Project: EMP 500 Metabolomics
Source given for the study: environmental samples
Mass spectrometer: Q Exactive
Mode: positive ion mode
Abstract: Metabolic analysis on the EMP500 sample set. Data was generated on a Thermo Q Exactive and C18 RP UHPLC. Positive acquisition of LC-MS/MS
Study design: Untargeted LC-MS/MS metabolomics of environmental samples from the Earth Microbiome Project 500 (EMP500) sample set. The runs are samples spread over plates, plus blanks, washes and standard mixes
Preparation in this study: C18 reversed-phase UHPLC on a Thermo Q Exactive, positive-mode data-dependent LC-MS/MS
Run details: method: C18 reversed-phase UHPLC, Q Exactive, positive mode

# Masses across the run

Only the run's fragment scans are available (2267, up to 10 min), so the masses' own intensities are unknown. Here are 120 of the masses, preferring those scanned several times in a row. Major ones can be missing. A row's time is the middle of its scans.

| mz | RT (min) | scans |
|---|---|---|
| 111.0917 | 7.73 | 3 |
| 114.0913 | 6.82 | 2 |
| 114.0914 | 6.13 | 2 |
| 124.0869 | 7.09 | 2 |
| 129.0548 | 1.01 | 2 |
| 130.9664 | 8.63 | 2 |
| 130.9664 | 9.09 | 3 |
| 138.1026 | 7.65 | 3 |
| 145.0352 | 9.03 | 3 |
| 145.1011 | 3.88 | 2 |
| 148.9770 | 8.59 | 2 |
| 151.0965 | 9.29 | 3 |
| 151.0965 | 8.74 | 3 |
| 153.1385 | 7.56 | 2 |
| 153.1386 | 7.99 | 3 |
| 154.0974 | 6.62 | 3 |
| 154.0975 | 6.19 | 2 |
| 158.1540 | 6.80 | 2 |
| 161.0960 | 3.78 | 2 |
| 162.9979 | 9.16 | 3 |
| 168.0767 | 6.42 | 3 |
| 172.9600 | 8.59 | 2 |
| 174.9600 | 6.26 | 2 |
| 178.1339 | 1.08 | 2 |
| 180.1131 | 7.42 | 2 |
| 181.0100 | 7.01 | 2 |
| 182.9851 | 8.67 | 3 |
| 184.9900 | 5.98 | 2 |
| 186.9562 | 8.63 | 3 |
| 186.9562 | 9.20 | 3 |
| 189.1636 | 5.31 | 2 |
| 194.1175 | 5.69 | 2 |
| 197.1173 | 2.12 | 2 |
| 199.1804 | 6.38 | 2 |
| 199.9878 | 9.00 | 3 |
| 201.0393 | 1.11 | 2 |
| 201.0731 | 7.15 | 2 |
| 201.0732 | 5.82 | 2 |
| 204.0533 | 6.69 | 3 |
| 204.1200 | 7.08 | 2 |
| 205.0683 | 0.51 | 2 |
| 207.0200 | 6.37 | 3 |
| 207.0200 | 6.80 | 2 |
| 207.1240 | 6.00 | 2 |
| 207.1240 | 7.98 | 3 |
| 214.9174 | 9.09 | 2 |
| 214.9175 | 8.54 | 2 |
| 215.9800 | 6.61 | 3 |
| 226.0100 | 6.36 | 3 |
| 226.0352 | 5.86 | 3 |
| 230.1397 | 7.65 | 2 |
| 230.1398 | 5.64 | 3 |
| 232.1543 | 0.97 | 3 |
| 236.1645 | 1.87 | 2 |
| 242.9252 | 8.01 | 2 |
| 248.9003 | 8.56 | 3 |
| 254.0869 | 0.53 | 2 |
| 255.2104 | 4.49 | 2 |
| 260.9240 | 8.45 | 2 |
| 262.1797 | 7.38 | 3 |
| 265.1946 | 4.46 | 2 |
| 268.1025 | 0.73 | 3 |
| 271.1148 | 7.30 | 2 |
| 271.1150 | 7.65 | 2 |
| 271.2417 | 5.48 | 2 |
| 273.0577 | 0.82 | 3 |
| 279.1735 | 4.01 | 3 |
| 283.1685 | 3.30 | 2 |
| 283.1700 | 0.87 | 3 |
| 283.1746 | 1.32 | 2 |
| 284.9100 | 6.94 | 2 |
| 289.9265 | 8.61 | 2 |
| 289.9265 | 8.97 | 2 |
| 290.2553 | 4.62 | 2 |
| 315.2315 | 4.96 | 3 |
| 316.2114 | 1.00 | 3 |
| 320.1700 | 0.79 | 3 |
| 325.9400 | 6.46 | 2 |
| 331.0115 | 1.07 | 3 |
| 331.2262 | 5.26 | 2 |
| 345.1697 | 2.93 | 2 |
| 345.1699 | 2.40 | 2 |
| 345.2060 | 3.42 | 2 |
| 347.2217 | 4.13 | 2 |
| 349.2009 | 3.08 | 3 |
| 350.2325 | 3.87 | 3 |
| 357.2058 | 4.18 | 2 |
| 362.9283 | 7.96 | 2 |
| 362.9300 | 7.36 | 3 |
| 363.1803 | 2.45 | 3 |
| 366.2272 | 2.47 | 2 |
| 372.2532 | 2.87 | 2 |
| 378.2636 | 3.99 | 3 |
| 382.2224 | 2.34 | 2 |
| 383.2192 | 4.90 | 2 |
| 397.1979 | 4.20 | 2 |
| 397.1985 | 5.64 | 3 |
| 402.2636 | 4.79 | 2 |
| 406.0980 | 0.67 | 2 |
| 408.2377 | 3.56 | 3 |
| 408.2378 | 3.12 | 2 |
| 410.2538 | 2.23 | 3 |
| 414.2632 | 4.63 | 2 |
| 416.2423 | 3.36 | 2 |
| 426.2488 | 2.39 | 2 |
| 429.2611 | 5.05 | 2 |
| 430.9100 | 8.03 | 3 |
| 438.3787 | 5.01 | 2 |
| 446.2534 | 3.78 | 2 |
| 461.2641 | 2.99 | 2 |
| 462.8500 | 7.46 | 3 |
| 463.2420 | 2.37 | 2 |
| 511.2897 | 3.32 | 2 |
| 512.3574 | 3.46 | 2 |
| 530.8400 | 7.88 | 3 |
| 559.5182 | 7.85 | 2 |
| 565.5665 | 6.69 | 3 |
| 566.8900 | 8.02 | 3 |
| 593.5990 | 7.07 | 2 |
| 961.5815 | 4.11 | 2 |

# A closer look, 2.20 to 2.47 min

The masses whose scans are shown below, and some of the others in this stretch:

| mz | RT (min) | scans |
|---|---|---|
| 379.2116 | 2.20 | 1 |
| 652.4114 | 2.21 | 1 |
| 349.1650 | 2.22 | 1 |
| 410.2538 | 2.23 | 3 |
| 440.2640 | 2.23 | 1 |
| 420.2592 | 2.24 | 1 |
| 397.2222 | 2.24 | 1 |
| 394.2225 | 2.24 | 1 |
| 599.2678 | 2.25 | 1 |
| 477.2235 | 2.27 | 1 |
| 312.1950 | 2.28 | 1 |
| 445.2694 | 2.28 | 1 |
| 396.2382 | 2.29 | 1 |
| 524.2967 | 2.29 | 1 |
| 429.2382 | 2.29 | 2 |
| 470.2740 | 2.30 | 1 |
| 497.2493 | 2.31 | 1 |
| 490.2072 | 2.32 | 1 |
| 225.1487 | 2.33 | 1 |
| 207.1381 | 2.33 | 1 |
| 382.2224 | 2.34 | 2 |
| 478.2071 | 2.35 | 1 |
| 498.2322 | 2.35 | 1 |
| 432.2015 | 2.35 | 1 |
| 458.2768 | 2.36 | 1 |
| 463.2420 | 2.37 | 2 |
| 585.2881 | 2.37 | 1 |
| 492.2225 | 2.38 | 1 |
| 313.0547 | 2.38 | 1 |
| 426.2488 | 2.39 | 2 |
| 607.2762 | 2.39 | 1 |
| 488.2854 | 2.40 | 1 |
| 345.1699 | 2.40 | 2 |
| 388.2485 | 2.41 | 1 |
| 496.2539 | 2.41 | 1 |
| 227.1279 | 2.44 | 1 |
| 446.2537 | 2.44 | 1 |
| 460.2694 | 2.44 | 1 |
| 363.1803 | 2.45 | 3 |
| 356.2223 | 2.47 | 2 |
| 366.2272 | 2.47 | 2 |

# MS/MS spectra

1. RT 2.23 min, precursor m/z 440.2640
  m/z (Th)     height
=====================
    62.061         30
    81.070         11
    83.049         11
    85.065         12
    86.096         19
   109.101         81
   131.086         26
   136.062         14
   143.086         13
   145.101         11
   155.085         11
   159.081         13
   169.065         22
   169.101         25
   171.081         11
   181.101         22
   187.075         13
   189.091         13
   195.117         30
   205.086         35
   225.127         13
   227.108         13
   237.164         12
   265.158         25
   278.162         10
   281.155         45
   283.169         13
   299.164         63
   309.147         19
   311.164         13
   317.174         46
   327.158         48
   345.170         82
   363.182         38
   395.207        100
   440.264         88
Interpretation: Neutral losses: C2H7N to 395.207. Assigned product ions: 395.207 C21H31O7+, 345.170 C20H25O5+, 109.101 C8H13+. Best ion formula, uncertain: C23H38NO7+. (p = 0.63)

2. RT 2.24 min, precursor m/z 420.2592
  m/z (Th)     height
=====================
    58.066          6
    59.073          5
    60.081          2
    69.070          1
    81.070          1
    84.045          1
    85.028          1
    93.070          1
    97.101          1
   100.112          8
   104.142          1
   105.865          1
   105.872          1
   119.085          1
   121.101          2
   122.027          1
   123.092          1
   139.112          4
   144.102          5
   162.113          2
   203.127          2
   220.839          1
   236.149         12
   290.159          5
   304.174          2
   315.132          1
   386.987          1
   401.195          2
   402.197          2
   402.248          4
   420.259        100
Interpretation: Assigned product ions: 236.149 C10H22NO5+, 100.112 C6H14N+. Best ion formula, uncertain: C20H38NO8+. (p = 0.57)

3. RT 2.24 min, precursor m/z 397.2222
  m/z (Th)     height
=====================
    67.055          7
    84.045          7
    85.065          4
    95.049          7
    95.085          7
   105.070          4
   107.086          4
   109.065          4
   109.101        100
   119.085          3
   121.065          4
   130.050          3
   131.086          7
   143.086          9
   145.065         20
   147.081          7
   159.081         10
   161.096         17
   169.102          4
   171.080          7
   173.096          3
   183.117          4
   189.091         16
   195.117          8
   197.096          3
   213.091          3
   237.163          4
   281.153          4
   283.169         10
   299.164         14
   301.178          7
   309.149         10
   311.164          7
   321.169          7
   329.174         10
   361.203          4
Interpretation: Assigned ions: 189.091 C12H13O2+, 161.096 C11H13O+, 145.065 C10H9O+, 109.101 C8H13+. Best ion formula, uncertain: C21H33O7+. (p = 0.50).
Structure candidates for C21H32O7 [M+H]+, most likely first:
  Rubescensin O, C=C1C2CCC3C45C(O)CCC(C)(C)C4C(O)C(O)(OC5OC)C3(C1O)C2O: 0.13
  not listed: 0.87

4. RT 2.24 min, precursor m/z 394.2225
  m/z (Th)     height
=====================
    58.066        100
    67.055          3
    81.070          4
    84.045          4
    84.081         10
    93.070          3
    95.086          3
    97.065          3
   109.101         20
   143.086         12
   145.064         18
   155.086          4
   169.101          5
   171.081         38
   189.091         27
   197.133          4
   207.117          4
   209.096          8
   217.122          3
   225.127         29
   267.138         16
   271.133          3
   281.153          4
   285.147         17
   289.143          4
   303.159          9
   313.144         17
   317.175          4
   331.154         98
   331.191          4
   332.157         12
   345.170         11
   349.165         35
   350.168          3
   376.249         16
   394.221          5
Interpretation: Neutral losses: C2H7N to 349.165. Fragments: 331.154 C20H19N4O+, 58.066 C3H8N+. Tentatively Branaplam, CC1(C)CC(Oc2ccc(-c3ccc(-c4cn[nH]c4)cc3O)nn2)CC(C)(C)N1 (C22H27N5O2, [M+H]+). (p = 0.58).
Structure candidates for C22H27N5O2 [M+H]+, most likely first:
  Branaplam, CC1(C)CC(Oc2ccc(-c3ccc(-c4cn[nH]c4)cc3O)nn2)CC(C)(C)N1: 0.58
  not listed: 0.42

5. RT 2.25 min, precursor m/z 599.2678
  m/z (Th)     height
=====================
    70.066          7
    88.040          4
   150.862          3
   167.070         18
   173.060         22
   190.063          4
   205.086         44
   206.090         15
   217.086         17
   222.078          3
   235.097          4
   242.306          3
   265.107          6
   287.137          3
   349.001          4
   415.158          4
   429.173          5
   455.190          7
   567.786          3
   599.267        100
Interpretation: Fragments with one fitting formula: 88.040 C3H6NO2+, 70.066 C4H8N+.

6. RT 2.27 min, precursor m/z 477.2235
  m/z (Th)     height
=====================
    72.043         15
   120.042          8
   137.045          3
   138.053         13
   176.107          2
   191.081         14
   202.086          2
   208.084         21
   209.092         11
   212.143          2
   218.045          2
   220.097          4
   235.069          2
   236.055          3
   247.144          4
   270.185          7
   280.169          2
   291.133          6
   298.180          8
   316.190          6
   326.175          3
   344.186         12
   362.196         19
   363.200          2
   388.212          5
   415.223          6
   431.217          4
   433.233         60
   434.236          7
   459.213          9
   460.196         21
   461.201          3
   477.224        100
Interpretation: Reads as calcium adduct ion (CaC18H37N4O8+). (p = 0.56)

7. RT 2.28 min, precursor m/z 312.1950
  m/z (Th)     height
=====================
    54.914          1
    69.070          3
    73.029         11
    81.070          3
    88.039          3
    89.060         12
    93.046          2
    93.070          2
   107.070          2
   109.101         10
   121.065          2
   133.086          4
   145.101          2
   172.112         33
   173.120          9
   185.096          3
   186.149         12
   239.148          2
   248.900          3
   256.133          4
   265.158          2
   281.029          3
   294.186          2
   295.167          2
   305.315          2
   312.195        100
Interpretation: Neutral losses: C4H8 to 256.133. Peaks explained: 186.149 C10H20NO2+, 172.112 C12H14N+, 109.101 C8H13+, 73.029 C3H5O2+. Likely formula C20H25NO2 ([M+H]+, ion C20H26NO2+). (p = 0.85).
Structure candidates for C20H25NO2 [M+H]+, most likely first:
  Dienogest, CC12CCC3=C4CCC(=O)C=C4CCC3C1CCC2(O)CC#N: 0.17
  CC12C=CC(=O)C=C1CCC1C2CCC2(C)C1CCC2(O)C#N: 0.13
  CC1(C)CC(=O)C2(Cc3ccccc3N3CCCCC32)C(=O)C1: 0.04
  Cc1cccc2c1CC(C)(C)N=C2C1=C(O)CC(C)(C)CC1=O: 0.04
  not listed: 0.62

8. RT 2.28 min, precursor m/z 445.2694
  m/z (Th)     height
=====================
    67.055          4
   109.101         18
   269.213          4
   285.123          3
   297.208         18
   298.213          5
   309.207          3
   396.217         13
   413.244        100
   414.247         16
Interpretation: Neutral losses: CH4O to 413.244. Fragments with one fitting formula: 109.101 C8H13+. Candidate ion formulas, none certain: C25H37N2O5+ 0.22.

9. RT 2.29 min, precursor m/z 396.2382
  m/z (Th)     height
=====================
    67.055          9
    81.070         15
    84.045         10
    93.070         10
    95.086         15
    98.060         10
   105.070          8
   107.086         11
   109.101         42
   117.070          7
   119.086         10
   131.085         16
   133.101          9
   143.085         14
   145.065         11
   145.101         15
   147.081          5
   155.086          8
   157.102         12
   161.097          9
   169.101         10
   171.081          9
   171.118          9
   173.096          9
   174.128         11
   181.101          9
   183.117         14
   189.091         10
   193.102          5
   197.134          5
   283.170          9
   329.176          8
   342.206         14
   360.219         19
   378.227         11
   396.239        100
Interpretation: Fragments: 360.219 C21H30NO4+, 145.101 C11H13+, 131.085 C10H11+, 109.101 C8H13+. Composition C21H34NO6+; not identified further. (p = 0.92)

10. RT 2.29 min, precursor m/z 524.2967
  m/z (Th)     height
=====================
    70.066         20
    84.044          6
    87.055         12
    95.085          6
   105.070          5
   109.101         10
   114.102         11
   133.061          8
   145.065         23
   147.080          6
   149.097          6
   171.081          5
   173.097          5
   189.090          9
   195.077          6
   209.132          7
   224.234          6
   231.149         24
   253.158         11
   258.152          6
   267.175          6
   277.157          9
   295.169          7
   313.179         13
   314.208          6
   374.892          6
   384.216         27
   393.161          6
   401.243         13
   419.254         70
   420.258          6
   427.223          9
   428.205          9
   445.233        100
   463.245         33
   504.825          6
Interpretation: Fragments with one fitting formula: 114.102 C5H12N3+, 109.101 C8H13+, 95.085 C7H11+, 87.055 C3H7N2O+, 70.066 C4H8N+.

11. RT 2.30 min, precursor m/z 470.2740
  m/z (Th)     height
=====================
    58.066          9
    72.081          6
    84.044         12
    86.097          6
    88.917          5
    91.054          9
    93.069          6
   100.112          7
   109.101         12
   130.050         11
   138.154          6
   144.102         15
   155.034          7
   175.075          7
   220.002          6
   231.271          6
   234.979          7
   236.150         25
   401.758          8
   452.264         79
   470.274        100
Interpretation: Best ion formula, uncertain: C24H40NO8+. (p = 0.70)

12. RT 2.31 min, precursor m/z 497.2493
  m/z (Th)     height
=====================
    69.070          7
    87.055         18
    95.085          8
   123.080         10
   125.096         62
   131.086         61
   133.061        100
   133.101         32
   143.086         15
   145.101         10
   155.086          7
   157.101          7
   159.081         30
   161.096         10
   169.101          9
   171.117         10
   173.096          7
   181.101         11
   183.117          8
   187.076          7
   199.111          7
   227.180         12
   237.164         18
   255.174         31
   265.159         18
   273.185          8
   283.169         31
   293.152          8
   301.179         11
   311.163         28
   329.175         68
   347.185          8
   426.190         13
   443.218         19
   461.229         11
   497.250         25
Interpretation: Neutral losses: 2 H2O to 461.229, 3 H2O to 443.218. Candidate ion formulas, none certain: C24H37N2O9+ 0.51. Top candidate: [M+H]+ of C24H36N2O9. If C24H37N2O9+: assigned product ions: 329.175 C20H25O4+, 133.061 C4H9N2O3+, 131.086 C10H11+, 125.096 C8H13O+.

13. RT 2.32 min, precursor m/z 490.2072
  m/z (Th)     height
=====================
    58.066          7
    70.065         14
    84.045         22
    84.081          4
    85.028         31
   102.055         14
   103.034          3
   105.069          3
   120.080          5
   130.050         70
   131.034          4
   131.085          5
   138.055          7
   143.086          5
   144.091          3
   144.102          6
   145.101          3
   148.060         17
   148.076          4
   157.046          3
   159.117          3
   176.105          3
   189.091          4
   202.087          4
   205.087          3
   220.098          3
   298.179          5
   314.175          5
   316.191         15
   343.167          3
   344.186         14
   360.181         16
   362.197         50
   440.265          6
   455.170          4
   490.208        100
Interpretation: Candidate ion formulas, none certain: C25H32NO9+ 0.50. If C25H32NO9+: fragments: 362.197 C20H28NO5+, 360.181 C20H26NO5+, 85.028 C4H5O2+.

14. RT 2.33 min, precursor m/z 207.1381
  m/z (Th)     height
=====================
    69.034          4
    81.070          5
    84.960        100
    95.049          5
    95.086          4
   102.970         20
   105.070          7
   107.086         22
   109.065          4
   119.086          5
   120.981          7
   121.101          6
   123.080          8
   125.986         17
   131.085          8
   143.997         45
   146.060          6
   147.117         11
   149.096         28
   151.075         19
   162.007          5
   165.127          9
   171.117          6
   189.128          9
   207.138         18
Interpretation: Neutral losses: C4H8 to 151.075, C2H4O2 to 147.117. Assigned ions: 151.075 C9H11O2+, 149.096 C10H13O+, 107.086 C8H11+. Composition C13H19O2+; not identified further. Some main peaks are unassigned, so the spectrum may be mixed.

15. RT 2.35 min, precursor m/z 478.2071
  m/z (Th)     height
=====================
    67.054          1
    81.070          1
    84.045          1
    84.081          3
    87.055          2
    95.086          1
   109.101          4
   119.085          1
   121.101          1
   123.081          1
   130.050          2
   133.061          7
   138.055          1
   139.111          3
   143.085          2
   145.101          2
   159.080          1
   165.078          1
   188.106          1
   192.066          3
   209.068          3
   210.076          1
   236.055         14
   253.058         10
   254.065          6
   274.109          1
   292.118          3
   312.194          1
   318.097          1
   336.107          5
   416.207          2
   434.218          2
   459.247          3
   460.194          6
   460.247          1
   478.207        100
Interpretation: Neutral losses: CO2 to 434.218. Fragments with one fitting formula: 145.101 C11H13+, 143.085 C11H11+, 109.101 C8H13+, 87.055 C3H7N2O+, 84.081 C5H10N+.

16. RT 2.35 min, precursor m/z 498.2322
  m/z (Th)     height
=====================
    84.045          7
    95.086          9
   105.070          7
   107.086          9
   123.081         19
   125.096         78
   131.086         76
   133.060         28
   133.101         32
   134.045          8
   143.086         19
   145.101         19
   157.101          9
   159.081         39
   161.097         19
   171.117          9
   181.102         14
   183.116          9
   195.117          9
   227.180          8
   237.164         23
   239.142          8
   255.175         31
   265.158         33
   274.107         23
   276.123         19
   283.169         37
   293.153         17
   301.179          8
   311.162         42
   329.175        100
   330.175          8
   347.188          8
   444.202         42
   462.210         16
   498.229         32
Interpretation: Neutral losses: 2 H2O to 462.210, 3 H2O to 444.202. Peaks explained: 444.202 C24H30NO7+, 329.175 C20H25O4+, 283.169 C19H23O2+, 159.081 C11H11O+, 131.086 C10H11+, 125.096 C8H13O+. Best ion formula, uncertain: C24H36NO10+. (p = 0.59)

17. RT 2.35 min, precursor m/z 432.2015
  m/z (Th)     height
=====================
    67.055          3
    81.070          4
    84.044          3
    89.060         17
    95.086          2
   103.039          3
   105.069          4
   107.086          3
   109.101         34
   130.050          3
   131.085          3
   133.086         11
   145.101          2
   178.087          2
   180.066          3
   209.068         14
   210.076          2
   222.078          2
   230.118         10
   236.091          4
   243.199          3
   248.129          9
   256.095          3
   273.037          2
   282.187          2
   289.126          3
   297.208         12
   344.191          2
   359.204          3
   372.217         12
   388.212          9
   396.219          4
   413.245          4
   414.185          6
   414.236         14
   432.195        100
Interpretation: Neutral losses: CO2 to 388.212. Fragments with one fitting formula: 133.086 C6H13O3+, 109.101 C8H13+, 105.069 C8H9+, 89.060 C4H9O2+, 81.070 C6H9+.

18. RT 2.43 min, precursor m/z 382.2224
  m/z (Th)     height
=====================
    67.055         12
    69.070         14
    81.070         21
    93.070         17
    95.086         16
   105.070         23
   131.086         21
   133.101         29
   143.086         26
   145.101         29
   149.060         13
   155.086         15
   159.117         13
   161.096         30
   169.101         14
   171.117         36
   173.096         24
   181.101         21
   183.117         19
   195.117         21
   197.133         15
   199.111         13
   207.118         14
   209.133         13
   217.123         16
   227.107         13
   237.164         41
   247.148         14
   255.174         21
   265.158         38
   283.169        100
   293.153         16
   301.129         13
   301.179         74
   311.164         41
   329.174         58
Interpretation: Fragment formulas: 329.174 C20H25O4+, 301.179 C19H25O3+, 283.169 C19H23O2+. Likely formula C20H28O6 ([M+NH4]+, ion C20H32NO6+). (p = 1.00)

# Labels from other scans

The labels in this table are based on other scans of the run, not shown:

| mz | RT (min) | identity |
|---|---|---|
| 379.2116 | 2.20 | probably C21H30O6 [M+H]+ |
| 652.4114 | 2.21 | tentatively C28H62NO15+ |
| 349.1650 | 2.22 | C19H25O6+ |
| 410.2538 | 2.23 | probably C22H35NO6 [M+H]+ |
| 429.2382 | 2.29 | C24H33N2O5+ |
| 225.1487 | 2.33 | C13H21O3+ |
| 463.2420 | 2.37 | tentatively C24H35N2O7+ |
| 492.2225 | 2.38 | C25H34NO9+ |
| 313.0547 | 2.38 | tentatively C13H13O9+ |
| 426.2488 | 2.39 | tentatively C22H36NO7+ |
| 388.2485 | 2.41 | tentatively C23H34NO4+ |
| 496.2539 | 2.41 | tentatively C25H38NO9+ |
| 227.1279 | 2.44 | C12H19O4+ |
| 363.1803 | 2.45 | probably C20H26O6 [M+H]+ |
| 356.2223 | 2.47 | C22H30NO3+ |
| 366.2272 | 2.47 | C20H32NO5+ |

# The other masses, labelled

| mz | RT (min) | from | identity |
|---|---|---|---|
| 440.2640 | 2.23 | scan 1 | tentatively C23H38NO7+ |
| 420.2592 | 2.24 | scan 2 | tentatively C20H38NO8+ |
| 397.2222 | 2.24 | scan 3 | tentatively C21H33O7+ |
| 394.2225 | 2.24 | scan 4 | tentatively Branaplam, C22H27N5O2 [M+H]+ |
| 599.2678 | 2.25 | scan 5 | unlabelled |
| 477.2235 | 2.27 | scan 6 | probably a calcium adduct ion |
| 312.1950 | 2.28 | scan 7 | probably C20H25NO2 [M+H]+ |
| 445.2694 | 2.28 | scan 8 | unlabelled |
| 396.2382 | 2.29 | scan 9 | C21H34NO6+ |
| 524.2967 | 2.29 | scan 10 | unlabelled |
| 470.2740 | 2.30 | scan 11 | tentatively C24H40NO8+ |
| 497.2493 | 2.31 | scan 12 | unlabelled |
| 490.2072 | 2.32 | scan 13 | unlabelled |
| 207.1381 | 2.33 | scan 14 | probably C13H19O2+ (the spectrum may be mixed) |
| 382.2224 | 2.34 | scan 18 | probably C20H28O6 [M+NH4]+ |
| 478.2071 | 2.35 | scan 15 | unlabelled |
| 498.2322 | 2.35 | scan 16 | tentatively C24H36NO10+ |
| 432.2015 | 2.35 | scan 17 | unlabelled |
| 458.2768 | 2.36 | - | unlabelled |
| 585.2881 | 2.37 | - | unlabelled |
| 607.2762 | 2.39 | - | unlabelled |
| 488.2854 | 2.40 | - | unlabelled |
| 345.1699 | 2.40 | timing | probably [M+H-H2O]+ of the molecule that gives 363.1803 (C20H26O6) |
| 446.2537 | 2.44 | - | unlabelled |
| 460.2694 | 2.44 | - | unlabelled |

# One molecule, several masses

- At 2.45 min, 2 masses probably come from one molecule, C20H26O6: 363.1803 [M+H]+ and 345.1699 [M+H-H2O]+.